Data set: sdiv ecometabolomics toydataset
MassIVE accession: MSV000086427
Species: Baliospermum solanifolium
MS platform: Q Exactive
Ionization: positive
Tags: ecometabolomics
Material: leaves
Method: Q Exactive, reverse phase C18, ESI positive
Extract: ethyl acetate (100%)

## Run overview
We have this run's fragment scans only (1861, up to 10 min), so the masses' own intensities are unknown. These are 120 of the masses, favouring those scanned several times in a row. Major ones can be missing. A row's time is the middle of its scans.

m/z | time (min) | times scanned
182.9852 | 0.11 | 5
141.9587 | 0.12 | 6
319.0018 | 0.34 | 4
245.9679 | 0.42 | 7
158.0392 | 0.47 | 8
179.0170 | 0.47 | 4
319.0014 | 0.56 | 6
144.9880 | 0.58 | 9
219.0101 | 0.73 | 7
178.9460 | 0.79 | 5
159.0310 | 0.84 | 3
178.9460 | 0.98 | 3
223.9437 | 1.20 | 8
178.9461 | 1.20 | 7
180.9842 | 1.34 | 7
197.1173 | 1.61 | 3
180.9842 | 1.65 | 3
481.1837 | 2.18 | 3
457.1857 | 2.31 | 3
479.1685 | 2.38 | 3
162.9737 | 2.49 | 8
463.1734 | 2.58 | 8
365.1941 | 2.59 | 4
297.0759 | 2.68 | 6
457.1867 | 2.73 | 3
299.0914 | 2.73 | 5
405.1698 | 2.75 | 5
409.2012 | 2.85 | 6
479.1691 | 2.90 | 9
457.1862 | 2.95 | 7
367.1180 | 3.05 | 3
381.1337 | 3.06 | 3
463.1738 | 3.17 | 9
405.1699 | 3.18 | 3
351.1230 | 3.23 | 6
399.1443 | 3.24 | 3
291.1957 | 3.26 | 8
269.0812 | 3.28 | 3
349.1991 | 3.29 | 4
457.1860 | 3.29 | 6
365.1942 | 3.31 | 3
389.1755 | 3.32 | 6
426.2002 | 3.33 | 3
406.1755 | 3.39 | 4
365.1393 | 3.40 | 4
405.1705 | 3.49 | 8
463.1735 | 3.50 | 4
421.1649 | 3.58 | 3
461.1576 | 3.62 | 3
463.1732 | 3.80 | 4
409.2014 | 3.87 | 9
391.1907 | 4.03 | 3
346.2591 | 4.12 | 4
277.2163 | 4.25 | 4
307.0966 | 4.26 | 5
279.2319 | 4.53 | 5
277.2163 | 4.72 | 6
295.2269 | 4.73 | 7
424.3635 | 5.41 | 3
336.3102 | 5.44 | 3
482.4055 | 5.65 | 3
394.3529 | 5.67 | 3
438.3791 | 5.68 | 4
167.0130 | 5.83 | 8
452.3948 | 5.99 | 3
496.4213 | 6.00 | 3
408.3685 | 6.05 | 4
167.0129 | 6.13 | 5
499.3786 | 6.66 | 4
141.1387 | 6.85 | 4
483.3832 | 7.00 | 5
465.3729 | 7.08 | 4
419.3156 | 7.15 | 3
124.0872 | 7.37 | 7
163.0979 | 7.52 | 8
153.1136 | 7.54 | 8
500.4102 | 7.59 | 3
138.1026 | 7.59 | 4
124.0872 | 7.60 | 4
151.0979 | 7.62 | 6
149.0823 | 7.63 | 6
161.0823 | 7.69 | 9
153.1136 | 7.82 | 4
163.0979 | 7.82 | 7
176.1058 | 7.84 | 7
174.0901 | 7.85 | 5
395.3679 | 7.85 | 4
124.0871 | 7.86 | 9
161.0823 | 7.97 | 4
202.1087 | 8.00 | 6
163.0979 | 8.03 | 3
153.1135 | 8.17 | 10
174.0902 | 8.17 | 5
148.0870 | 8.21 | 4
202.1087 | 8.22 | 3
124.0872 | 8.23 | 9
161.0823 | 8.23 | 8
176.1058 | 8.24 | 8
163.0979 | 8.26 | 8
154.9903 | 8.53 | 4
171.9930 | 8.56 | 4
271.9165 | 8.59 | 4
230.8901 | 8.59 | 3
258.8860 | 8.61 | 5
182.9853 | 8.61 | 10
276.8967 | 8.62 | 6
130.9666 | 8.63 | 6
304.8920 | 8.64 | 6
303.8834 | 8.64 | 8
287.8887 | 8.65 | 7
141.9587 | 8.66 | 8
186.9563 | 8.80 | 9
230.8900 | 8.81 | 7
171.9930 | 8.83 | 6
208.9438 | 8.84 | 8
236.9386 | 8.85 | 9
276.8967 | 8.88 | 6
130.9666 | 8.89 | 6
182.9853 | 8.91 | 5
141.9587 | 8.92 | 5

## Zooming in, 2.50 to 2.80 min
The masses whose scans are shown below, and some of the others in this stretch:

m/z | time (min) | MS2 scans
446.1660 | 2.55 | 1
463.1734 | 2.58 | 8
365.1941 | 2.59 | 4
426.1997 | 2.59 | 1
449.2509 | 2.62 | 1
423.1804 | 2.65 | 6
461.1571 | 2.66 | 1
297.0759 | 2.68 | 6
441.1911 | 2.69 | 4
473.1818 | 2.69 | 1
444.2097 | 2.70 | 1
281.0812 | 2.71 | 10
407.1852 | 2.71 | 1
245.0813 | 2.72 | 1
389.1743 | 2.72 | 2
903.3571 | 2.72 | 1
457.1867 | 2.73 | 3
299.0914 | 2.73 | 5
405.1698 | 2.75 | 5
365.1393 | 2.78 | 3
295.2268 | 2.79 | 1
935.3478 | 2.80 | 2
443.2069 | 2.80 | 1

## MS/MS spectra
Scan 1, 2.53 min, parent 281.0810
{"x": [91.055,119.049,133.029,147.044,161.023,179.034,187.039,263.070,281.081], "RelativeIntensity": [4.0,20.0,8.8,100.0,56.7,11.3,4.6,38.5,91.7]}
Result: Ion formula C17H13O4+; adduct and structure open. Likely class: Linear 1,3-diarylpropanoids.
Peaks: 91.055 C7H7+; 119.049 C8H7O+; 133.029 C8H5O2+; 147.044 C9H7O2+; 161.023 C9H5O3+; 179.034 C9H7O4+; 187.039 C11H7O3+ (loss of C6H6O); 263.070 C17H11O3+ (loss of H2O); 281.081 C17H13O4+ (precursor)

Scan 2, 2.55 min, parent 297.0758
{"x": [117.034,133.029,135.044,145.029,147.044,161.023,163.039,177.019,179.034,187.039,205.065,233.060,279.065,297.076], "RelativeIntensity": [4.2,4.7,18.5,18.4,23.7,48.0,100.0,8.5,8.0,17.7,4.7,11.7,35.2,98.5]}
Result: Likely formula C17H12O5 ([M+H]+, ion C17H13O5+).
Ranked candidates for C17H12O5 [M+H]+: O=C(C=Cc1ccc(O)c(O)c1)c1ccc2occc2c1O (0.40); O=C(C=Cc1ccc(O)c(O)c1)c1cc2ccoc2cc1O (0.09); O=C1CC(c2ccc(O)c(O)c2)Oc2c1ccc1occc21 (in silico) (0.04); other (0.47)
Peaks: 117.034 C8H5O+; 133.029 C8H5O2+; 135.044 C8H7O2+; 145.029 C9H5O2+; 147.044 C9H7O2+; 161.023 C9H5O3+; 163.039 C9H7O3+; 177.019 C9H5O4+; 179.034 C9H7O4+; 187.039 C11H7O3+; 205.065 C15H9O+ (loss of C2H4O4); 233.060 C16H9O2+ (loss of CH2O2 + H2O); 279.065 C17H11O4+ (loss of H2O); 297.076 C17H13O5+ (precursor)

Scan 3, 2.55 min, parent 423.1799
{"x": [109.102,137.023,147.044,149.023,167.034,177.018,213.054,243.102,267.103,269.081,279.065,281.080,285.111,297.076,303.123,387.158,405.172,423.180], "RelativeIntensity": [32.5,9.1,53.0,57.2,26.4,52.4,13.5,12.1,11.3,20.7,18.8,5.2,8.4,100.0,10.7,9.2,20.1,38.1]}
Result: Ion formula C25H27O6+; adduct and structure open.
Peaks: 109.102 C8H13+; 137.023 C7H5O3+; 147.044 C9H7O2+; 149.023 C8H5O3+; 167.034 C8H7O4+; 177.018 C9H5O4+; 213.054 C13H9O3+; 243.102 C15H15O3+; 267.103 C17H15O3+; 269.081 C16H13O4+; 279.065 C17H11O4+; 297.076 C17H13O5+; 303.123 C17H19O5+; 405.172 C25H25O5+ (loss of H2O); 423.180 C25H27O6+ (precursor)

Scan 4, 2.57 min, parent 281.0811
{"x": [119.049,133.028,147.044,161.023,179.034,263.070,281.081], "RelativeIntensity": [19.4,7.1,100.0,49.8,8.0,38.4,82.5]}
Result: Ion formula C17H13O4+; adduct and structure open. Likely class: Linear 1,3-diarylpropanoids.
Peaks: 119.049 C8H7O+; 133.028 C8H5O2+; 147.044 C9H7O2+; 161.023 C9H5O3+; 179.034 C9H7O4+; 263.070 C17H11O3+ (loss of H2O); 281.081 C17H13O4+ (precursor)

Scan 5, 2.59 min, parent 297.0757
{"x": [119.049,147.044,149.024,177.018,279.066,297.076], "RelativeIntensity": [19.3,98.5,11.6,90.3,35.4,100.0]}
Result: Ion formula C17H13O5+; adduct and structure open.
Peaks: 119.049 C8H7O+; 147.044 C9H7O2+; 149.024 C8H5O3+; 177.018 C9H5O4+; 279.066 C17H11O4+ (loss of H2O); 297.076 C17H13O5+ (precursor)

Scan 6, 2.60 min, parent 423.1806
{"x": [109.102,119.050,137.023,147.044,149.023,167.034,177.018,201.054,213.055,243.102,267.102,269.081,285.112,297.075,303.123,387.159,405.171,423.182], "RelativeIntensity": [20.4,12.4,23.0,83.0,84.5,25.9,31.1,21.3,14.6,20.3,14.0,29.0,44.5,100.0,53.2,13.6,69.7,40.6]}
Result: Likely formula C25H26O6 ([M+H]+, ion C25H27O6+).
Peaks: 109.102 C8H13+; 119.050 C8H7O+; 137.023 C7H5O3+; 147.044 C9H7O2+; 149.023 C8H5O3+; 167.034 C8H7O4+; 213.055 C13H9O3+; 243.102 C15H15O3+; 267.102 C17H15O3+; 269.081 C16H13O4+; 303.123 C17H19O5+; 405.171 C25H25O5+ (loss of H2O); 423.182 C25H27O6+ (precursor)

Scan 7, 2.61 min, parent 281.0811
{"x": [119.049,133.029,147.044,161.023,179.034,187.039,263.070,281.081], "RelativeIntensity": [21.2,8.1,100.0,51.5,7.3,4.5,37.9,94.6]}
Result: Ion formula C17H13O4+; adduct and structure open.
Peaks: 119.049 C8H7O+; 133.029 C8H5O2+; 147.044 C9H7O2+; 161.023 C9H5O3+; 179.034 C9H7O4+; 187.039 C11H7O3+ (loss of C6H6O); 263.070 C17H11O3+ (loss of H2O); 281.081 C17H13O4+ (precursor)

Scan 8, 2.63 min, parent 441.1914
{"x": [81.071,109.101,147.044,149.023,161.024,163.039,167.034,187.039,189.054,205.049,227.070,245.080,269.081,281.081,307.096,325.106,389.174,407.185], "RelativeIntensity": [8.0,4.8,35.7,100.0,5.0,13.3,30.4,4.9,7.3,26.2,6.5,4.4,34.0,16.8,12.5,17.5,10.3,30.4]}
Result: Likely formula C25H28O7 ([M+H]+, ion C25H29O7+).
Peaks: 81.071 C6H9+; 109.101 C8H13+; 147.044 C9H7O2+; 149.023 C8H5O3+; 161.024 C9H5O3+; 163.039 C9H7O3+; 167.034 C8H7O4+; 189.054 C11H9O3+; 205.049 C11H9O4+; 227.070 C14H11O3+; 269.081 C16H13O4+; 307.096 C19H15O4+

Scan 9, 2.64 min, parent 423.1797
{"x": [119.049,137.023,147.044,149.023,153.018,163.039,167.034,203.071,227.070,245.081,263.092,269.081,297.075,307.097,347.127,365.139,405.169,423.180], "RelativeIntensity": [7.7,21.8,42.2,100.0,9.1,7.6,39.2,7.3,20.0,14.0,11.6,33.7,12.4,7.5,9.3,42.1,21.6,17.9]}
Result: Ion formula C25H27O6+; adduct and structure open. Possibly formed in the source.
Peaks: 119.049 C8H7O+; 137.023 C7H5O3+; 147.044 C9H7O2+; 149.023 C8H5O3+; 153.018 C7H5O4+; 163.039 C9H7O3+; 167.034 C8H7O4+; 203.071 C12H11O3+; 227.070 C14H11O3+; 263.092 C14H15O5+; 307.097 C19H15O4+; 365.139 C22H21O5+ (loss of C3H6O); 423.180 C25H27O6+ (precursor)

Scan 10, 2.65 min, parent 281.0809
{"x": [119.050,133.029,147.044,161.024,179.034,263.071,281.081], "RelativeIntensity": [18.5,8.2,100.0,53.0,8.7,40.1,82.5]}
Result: Ion formula C17H13O4+; adduct and structure open. Likely class: Linear 1,3-diarylpropanoids.
Peaks: 119.050 C8H7O+; 133.029 C8H5O2+; 147.044 C9H7O2+; 161.024 C9H5O3+; 179.034 C9H7O4+; 263.071 C17H11O3+ (loss of H2O); 281.081 C17H13O4+ (precursor)

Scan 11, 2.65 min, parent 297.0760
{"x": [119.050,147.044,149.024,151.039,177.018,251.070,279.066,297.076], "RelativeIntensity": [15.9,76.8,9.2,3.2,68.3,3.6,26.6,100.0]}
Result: Ion formula C17H13O5+; adduct and structure open.
Peaks: 119.050 C8H7O+; 147.044 C9H7O2+; 149.024 C8H5O3+; 151.039 C8H7O3+; 177.018 C9H5O4+; 251.070 C16H11O3+ (loss of CH2O2); 279.066 C17H11O4+ (loss of H2O); 297.076 C17H13O5+ (precursor)

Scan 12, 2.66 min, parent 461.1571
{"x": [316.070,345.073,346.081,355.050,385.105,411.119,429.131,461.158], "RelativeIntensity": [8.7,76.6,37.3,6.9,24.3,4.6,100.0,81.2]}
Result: Likely formula C25H26O7 ([M+Na]+, ion C25H26NaO7+). This ion alone may not settle the call.
Peaks: 345.073 C19H14NaO5+; 346.081 C19H15NaO5+•; 385.105 C22H18NaO5+ (loss of C3H8O2); 429.131 C24H22NaO6+ (loss of CH4O); 461.158 C25H26NaO7+ (precursor)

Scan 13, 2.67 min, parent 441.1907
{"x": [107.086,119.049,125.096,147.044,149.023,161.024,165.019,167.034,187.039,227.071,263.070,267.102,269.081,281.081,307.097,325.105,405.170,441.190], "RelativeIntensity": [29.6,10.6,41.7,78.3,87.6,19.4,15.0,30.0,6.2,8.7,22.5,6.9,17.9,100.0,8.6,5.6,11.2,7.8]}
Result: Ion formula C25H29O7+; adduct and structure open.
Peaks: 107.086 C8H11+; 119.049 C8H7O+; 125.096 C8H13O+; 147.044 C9H7O2+; 149.023 C8H5O3+; 161.024 C9H5O3+; 165.019 C8H5O4+; 167.034 C8H7O4+; 187.039 C11H7O3+; 227.071 C14H11O3+; 263.070 C17H11O3+; 267.102 C17H15O3+; 269.081 C16H13O4+; 281.081 C17H13O4+; 307.097 C19H15O4+; 405.170 C25H25O5+ (loss of 2 H2O); 441.190 C25H29O7+ (precursor)

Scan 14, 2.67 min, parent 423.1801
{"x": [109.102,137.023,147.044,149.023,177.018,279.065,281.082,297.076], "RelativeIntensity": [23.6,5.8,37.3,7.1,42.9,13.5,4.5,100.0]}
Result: Ion formula C25H27O6+; adduct and structure open. Possibly formed in the source.
Peaks: 109.102 C8H13+; 137.023 C7H5O3+; 147.044 C9H7O2+; 149.023 C8H5O3+; 177.018 C9H5O4+; 281.082 C17H13O4+; 297.076 C17H13O5+

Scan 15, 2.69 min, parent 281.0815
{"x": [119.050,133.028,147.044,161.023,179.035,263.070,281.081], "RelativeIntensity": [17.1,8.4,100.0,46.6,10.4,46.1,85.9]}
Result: Likely formula C17H12O4 ([M+H]+, ion C17H13O4+). Likely class: Linear 1,3-diarylpropanoids.
Ranked candidates for C17H12O4 [M+H]+: O=C(C=Cc1ccc(O)cc1)c1ccc2occc2c1O (0.09); Furano(2'',3'',7,6)-4'-hydroxyflavanone, O=C1CC(c2ccc(O)cc2)Oc2cc3occc3cc21 (0.06); other (0.85)
Peaks: 119.050 C8H7O+; 133.028 C8H5O2+; 147.044 C9H7O2+; 161.023 C9H5O3+; 179.035 C9H7O4+; 281.081 C17H13O4+ (precursor)

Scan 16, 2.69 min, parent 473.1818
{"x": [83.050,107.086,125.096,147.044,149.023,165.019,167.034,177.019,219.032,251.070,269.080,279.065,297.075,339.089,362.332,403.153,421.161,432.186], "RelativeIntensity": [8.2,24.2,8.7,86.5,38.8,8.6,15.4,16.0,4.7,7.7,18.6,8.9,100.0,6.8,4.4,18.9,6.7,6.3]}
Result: Low-mass fragments fit 125.096 C8H13O+, 107.086 C8H11+, 83.050 C5H7O+.

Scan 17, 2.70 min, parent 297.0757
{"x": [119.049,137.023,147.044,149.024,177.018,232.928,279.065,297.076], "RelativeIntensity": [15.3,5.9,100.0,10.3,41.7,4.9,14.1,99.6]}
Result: Likely formula C17H12O5 ([M+H]+, ion C17H13O5+).
Ranked candidates for C17H12O5 [M+H]+: O=C1CC(c2ccc(O)cc2)Oc2cc3occc3c(O)c21 (0.14); O=C1CC(c2ccc(O)cc2)Oc2c1cc(O)c1occc21 (in silico) (0.04); other (0.82)
Peaks: 119.049 C8H7O+; 137.023 C7H5O3+; 147.044 C9H7O2+; 149.024 C8H5O3+; 177.018 C9H5O4+; 279.065 C17H11O4+ (loss of H2O); 297.076 C17H13O5+ (precursor)

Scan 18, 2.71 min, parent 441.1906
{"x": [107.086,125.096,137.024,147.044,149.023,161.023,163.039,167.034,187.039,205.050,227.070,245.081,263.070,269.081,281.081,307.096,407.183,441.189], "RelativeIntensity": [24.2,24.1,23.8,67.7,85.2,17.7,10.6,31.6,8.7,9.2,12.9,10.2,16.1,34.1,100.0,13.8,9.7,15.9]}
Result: Likely formula C25H28O7 ([M+H]+, ion C25H29O7+).
Peaks: 107.086 C8H11+; 125.096 C8H13O+; 137.024 C7H5O3+; 147.044 C9H7O2+; 149.023 C8H5O3+; 161.023 C9H5O3+; 163.039 C9H7O3+; 167.034 C8H7O4+; 187.039 C11H7O3+; 205.050 C11H9O4+; 227.070 C14H11O3+; 245.081 C14H13O4+; 441.189 C25H29O7+ (precursor)

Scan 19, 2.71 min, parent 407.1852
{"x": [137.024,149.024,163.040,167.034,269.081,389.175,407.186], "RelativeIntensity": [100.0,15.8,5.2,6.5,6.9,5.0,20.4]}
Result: Ion formula C25H27O5+; adduct and structure open.
Peaks: 137.024 C7H5O3+; 149.024 C8H5O3+; 163.040 C9H7O3+; 167.034 C8H7O4+; 269.081 C16H13O4+; 389.175 C25H25O4+ (loss of H2O); 407.186 C25H27O5+ (precursor)

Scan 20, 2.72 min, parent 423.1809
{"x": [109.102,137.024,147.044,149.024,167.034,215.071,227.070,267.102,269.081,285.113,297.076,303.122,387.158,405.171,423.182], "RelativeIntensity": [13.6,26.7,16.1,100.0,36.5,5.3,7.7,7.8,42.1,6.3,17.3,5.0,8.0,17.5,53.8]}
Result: Ion formula C25H27O6+; adduct and structure open. Possibly formed in the source.
Peaks: 109.102 C8H13+; 137.024 C7H5O3+; 147.044 C9H7O2+; 149.024 C8H5O3+; 167.034 C8H7O4+; 215.071 C13H11O3+; 227.070 C14H11O3+; 267.102 C17H15O3+; 269.081 C16H13O4+; 285.113 C17H17O4+; 297.076 C17H13O5+; 405.171 C25H25O5+ (loss of H2O); 423.182 C25H27O6+ (precursor)

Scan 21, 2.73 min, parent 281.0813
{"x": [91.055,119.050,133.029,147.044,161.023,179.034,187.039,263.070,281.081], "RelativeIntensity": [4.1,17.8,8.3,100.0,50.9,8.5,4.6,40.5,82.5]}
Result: Ion formula C17H13O4+; adduct and structure open. Likely class: Linear 1,3-diarylpropanoids.
Peaks: 91.055 C7H7+; 119.050 C8H7O+; 133.029 C8H5O2+; 147.044 C9H7O2+; 161.023 C9H5O3+; 179.034 C9H7O4+; 187.039 C11H7O3+ (loss of C6H6O); 263.070 C17H11O3+ (loss of H2O); 281.081 C17H13O4+ (precursor)

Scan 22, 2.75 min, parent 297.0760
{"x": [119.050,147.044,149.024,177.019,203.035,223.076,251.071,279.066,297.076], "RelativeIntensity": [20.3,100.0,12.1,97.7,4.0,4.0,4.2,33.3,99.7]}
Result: Ion formula C17H13O5+; adduct and structure open.
Peaks: 119.050 C8H7O+; 147.044 C9H7O2+; 149.024 C8H5O3+; 177.019 C9H5O4+; 203.035 C11H7O4+ (loss of C6H6O); 223.076 C15H11O2+ (loss of C2H2O3); 251.071 C16H11O3+ (loss of CH2O2); 279.066 C17H11O4+ (loss of H2O); 297.076 C17H13O5+ (precursor)

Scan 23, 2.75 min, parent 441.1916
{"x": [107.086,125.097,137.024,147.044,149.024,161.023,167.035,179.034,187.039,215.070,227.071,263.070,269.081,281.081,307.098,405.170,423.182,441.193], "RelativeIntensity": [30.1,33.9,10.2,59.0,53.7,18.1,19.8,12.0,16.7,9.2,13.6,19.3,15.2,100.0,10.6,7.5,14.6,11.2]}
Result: Ion formula C25H29O7+; adduct and structure open.
Peaks: 107.086 C8H11+; 125.097 C8H13O+; 137.024 C7H5O3+; 147.044 C9H7O2+; 149.024 C8H5O3+; 161.023 C9H5O3+; 167.035 C8H7O4+; 179.034 C9H7O4+; 187.039 C11H7O3+; 215.070 C13H11O3+; 227.071 C14H11O3+; 269.081 C16H13O4+; 281.081 C17H13O4+; 307.098 C19H15O4+; 405.170 C25H25O5+ (loss of 2 H2O); 423.182 C25H27O6+ (loss of H2O); 441.193 C25H29O7+ (precursor)

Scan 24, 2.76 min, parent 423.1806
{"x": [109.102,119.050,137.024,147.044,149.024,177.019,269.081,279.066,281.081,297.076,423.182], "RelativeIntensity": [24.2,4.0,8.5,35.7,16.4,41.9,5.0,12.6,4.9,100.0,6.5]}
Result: Ion formula C25H27O6+; adduct and structure open.
Peaks: 109.102 C8H13+; 119.050 C8H7O+; 137.024 C7H5O3+; 147.044 C9H7O2+; 149.024 C8H5O3+; 177.019 C9H5O4+; 269.081 C16H13O4+; 279.066 C17H11O4+; 281.081 C17H13O4+; 297.076 C17H13O5+; 423.182 C25H27O6+ (precursor)

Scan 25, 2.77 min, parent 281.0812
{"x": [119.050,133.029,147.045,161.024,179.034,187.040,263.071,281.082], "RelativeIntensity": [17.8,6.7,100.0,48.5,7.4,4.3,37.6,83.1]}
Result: Ion formula C17H13O4+; adduct and structure open. Likely class: Linear 1,3-diarylpropanoids.
Peaks: 119.050 C8H7O+; 133.029 C8H5O2+; 147.045 C9H7O2+; 161.024 C9H5O3+; 179.034 C9H7O4+; 187.040 C11H7O3+ (loss of C6H6O); 263.071 C17H11O3+ (loss of H2O); 281.082 C17H13O4+ (precursor)

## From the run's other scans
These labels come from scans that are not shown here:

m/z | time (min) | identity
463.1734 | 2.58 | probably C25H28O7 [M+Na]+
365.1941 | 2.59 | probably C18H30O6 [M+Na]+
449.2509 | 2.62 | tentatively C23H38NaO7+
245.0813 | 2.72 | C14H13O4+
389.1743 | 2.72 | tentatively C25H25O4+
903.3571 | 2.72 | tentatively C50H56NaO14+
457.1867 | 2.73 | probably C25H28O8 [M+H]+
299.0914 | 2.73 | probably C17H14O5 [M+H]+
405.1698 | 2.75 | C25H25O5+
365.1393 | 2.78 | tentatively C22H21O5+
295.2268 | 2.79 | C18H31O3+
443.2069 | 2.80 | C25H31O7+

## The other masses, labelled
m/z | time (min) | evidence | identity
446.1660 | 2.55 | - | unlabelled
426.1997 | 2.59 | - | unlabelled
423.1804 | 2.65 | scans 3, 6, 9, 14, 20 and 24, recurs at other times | probably C25H26O6 [M+H]+ (perhaps background, or a peak's tail)
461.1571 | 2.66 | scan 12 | probably C25H26O7 [M+Na]+
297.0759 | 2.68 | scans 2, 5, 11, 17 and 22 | probably C17H12O5 [M+H]+
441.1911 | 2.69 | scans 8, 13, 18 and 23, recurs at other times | probably C25H28O7 [M+H]+ (perhaps background, or a peak's tail)
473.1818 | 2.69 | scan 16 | unlabelled
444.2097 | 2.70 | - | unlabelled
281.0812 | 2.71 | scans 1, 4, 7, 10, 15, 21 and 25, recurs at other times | probably C17H12O4 [M+H]+ (perhaps background, or a peak's tail)
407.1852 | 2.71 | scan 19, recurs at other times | C25H27O5+ (perhaps background, or a peak's tail)
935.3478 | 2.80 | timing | probably [2M+Na]+ of the molecule that gives 457.1867 (C25H28O8)

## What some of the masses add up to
- At 2.73 min, 2 masses probably come from one molecule, C25H28O8: 457.1867 [M+H]+ and 935.3478 [2M+Na]+.